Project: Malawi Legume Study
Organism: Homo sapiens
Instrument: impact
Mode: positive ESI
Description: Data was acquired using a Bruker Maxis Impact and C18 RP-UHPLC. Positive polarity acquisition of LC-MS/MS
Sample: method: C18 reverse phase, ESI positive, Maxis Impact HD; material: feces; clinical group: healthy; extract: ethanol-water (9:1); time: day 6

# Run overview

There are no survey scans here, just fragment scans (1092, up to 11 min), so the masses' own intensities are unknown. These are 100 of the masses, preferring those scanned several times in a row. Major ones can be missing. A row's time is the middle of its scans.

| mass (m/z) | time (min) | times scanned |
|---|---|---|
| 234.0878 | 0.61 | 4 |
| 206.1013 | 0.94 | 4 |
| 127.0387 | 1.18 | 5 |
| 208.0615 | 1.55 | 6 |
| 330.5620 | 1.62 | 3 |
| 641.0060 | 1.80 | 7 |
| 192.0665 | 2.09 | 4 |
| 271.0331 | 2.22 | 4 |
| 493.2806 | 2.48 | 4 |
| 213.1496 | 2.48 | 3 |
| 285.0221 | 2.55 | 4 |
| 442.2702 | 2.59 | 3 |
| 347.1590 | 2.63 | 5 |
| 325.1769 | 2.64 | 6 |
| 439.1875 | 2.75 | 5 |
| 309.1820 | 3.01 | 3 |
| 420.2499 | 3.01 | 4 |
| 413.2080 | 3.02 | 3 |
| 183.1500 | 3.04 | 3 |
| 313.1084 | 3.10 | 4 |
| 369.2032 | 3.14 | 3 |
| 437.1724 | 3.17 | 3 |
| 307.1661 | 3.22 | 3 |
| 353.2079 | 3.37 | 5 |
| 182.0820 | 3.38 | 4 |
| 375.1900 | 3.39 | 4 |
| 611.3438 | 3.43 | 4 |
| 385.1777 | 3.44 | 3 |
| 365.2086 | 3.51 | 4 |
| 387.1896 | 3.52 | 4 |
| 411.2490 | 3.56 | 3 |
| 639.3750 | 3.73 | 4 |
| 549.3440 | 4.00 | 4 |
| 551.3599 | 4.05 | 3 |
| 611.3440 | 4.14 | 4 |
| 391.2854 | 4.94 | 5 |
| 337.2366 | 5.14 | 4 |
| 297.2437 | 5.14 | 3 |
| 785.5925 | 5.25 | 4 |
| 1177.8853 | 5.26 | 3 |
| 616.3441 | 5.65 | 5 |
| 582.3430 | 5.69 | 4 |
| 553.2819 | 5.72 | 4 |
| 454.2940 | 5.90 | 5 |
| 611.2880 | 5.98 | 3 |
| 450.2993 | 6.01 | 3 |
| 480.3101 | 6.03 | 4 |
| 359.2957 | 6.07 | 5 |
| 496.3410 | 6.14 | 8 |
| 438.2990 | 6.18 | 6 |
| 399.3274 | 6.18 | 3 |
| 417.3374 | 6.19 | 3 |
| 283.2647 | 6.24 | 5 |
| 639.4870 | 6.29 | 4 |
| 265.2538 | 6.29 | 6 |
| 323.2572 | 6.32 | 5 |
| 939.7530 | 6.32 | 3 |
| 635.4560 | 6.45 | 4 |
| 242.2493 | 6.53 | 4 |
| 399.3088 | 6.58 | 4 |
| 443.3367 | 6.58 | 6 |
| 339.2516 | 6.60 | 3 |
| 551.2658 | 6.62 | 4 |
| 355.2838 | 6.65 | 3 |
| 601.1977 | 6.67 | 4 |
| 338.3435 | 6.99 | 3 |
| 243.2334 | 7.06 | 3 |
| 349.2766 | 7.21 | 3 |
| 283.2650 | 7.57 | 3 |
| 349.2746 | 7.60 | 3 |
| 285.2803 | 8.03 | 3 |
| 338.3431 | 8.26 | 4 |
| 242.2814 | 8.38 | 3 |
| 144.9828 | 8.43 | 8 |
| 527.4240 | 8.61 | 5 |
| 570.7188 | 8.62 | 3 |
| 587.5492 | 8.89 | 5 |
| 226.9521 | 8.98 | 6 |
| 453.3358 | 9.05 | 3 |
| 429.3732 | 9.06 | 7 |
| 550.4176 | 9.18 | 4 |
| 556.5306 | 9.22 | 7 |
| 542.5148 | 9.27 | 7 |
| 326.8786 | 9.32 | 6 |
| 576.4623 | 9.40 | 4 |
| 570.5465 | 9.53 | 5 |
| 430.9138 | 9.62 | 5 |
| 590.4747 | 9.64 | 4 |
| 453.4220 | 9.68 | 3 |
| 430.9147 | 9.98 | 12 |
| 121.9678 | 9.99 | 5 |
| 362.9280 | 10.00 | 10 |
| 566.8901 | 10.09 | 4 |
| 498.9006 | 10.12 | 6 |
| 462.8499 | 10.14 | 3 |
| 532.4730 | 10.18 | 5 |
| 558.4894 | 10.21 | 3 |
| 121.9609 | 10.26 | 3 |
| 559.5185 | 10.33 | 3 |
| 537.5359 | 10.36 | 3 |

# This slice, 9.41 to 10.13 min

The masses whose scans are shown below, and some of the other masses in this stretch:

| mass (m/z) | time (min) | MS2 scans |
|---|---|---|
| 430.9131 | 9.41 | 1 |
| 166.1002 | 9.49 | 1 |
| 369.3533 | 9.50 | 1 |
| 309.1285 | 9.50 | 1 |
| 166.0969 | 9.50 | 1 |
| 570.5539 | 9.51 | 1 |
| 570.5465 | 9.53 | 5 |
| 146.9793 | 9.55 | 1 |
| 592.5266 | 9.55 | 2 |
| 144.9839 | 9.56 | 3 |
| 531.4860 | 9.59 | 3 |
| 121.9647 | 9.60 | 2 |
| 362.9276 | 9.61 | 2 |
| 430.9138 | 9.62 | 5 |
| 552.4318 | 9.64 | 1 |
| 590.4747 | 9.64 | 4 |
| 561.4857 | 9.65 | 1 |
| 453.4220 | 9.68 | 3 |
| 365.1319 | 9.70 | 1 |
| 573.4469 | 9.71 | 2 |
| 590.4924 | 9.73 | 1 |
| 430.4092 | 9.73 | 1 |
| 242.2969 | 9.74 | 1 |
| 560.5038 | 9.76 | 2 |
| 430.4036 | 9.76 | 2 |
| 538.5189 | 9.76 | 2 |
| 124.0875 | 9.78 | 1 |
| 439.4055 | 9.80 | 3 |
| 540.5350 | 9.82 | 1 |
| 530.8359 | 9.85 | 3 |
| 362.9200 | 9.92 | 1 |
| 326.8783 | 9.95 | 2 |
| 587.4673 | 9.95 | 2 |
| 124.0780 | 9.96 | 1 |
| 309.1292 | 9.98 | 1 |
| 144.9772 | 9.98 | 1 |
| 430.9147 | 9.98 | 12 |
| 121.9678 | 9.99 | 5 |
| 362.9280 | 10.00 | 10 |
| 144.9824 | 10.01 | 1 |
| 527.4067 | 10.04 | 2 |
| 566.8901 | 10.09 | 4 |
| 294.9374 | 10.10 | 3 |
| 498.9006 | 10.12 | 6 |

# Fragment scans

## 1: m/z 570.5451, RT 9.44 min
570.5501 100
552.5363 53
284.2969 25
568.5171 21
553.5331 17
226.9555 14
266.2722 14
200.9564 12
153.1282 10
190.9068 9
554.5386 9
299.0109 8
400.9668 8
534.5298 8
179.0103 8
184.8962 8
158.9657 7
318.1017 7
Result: Ion formula probably C35H72NO4+.

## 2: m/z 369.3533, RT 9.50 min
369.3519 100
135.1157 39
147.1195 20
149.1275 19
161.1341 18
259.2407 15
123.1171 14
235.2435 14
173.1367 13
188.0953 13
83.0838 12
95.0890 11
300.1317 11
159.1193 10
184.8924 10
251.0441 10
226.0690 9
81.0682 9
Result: Ion formula probably C27H45+.

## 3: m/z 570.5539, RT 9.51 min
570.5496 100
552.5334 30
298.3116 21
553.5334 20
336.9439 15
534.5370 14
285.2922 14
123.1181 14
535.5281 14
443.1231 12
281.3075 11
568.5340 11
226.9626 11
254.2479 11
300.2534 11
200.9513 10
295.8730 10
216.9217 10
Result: Low-mass fragments fit 123.1181 C9H15+. Formula: undetermined. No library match.

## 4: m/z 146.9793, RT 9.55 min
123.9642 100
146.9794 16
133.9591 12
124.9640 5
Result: Likely inorganic or metal-containing ion. Estimated probability 0.80.

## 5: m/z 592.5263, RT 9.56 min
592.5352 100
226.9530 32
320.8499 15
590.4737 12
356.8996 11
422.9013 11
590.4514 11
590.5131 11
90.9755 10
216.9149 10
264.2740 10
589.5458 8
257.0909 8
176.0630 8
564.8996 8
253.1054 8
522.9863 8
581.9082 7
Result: Ion formula probably C37H70NO4+. A better scan would help confirm this.

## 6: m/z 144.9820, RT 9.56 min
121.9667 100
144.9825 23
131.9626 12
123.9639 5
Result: Likely inorganic or metal-containing ion. Estimated probability 0.80.

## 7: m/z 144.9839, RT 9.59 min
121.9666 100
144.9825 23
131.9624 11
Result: Likely inorganic or metal-containing ion. Estimated probability 0.80.

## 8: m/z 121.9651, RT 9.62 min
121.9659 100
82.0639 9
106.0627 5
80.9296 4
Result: Likely inorganic or metal-containing ion. A better scan would help confirm this. Estimated probability 0.56.

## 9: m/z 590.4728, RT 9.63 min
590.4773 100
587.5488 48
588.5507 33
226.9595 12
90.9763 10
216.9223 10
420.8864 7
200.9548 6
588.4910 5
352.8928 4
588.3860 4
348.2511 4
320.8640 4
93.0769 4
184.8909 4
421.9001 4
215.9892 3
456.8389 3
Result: Ion formula probably C34H65NNaO5+. A better scan would help confirm this.

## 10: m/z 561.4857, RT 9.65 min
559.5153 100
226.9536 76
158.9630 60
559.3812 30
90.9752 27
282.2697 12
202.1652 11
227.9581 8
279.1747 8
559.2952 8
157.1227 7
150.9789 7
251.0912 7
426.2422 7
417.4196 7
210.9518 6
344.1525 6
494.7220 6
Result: Ion formula probably C36H65O4+. A better scan would help confirm this. Some main peaks are unassigned, so the spectrum may be mixed.

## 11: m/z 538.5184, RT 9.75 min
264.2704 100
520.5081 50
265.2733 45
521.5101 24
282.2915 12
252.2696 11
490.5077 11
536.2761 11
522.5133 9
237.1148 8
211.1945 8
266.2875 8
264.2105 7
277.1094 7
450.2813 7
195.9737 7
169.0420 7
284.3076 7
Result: Ion C34H68NO3+, likely [M+H]+ of C34H67NO3; structure open. Estimated probability 0.90. Class: Sphingolipids.
Annotated peaks: m/z 520.5081 C34H66NO2+ (H2O lost) | m/z 264.2704 C18H34N+ | m/z 252.2696 C17H34N+

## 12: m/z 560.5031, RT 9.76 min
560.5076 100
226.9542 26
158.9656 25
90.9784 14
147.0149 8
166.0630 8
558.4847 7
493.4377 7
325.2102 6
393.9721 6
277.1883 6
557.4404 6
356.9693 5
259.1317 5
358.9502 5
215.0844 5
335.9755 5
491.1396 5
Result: Appears at about the same time as scan 11, and the two masses fit one molecule, C34H67NO3, as [M+H]+ there and [M+Na]+ here. From this scan alone: Ion formula probably C36H66NO3+. A better scan would help confirm this.

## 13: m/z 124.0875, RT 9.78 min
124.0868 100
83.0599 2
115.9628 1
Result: Ion formula probably C6H10N3+. Estimated probability 0.51.
Annotated peaks: m/z 124.0868 precursor | m/z 83.0599 C4H7N2+ (C2H3N lost)

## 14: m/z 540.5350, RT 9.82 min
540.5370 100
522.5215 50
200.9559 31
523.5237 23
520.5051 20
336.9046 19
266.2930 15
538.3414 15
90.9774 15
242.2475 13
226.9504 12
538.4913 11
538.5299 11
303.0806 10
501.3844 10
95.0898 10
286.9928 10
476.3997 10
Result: Ion formula probably C34H70NO3+.

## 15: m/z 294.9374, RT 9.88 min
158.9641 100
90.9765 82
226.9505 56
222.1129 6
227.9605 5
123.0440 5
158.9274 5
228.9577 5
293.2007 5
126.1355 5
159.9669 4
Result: Likely salt cluster ion. Estimated probability 0.80.

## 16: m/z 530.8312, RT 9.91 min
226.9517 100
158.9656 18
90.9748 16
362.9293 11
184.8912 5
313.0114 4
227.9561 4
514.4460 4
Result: Likely inorganic or metal-containing ion. Estimated probability 0.80.

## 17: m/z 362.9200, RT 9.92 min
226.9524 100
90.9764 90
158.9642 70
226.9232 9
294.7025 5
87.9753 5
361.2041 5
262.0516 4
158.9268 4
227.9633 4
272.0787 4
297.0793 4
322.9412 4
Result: Likely inorganic or metal-containing ion. Estimated probability 0.80.

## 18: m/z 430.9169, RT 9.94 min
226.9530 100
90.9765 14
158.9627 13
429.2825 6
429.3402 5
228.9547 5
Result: Likely salt cluster ion. Estimated probability 0.80.

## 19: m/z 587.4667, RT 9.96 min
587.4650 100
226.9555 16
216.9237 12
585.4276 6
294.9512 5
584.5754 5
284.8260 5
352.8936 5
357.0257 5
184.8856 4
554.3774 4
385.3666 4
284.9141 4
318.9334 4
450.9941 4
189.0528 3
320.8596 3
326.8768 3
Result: Ion formula probably C37H63O5+. A better scan would help confirm this.

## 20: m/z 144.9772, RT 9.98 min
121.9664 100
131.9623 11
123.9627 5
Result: Likely inorganic or metal-containing ion. Estimated probability 0.80.

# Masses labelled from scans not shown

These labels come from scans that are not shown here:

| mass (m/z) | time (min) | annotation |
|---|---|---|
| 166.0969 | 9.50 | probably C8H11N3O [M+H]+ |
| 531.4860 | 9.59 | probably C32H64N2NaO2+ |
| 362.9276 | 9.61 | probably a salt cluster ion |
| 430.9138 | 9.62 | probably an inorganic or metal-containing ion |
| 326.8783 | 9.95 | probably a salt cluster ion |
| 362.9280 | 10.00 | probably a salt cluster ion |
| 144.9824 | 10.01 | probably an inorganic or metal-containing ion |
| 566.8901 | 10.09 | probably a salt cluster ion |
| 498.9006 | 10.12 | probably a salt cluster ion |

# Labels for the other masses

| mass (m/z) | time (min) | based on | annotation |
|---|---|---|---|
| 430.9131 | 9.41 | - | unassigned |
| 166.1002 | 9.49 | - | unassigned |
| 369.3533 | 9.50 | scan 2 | tentatively C27H45+ |
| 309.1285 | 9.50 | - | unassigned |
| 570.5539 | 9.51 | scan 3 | unassigned |
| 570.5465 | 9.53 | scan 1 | tentatively C35H72NO4+ |
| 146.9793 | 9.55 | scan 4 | probably an inorganic or metal-containing ion |
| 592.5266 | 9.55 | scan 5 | tentatively C37H70NO4+ |
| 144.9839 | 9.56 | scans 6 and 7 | probably an inorganic or metal-containing ion |
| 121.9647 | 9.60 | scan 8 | probably an inorganic or metal-containing ion |
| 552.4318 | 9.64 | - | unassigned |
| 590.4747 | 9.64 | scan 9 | tentatively C34H65NNaO5+ |
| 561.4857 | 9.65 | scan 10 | tentatively C36H65O4+ (the spectrum may be mixed) |
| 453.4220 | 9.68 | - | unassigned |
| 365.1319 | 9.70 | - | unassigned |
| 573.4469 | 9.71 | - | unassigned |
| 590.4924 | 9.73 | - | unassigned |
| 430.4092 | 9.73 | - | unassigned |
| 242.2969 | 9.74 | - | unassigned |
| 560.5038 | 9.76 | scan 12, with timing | tentatively C36H66NO3+, though it may just be [M+Na]+ of the molecule that gives 538.5189 (C34H67NO3) |
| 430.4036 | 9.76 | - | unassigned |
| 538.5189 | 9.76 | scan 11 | probably C34H67NO3 [M+H]+ |
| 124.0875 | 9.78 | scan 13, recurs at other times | tentatively C6H10N3+ (perhaps background, or a peak's tail) |
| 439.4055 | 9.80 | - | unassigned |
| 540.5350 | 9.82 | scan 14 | tentatively C34H70NO3+ |
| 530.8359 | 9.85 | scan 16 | probably an inorganic or metal-containing ion |
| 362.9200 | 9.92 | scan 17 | probably an inorganic or metal-containing ion |
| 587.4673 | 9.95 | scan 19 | tentatively C37H63O5+ |
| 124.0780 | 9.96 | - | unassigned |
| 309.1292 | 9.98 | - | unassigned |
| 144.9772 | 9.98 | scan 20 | probably an inorganic or metal-containing ion |
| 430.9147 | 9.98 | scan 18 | probably a salt cluster ion |
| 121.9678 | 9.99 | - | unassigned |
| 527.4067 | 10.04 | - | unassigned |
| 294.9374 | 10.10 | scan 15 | probably a salt cluster ion |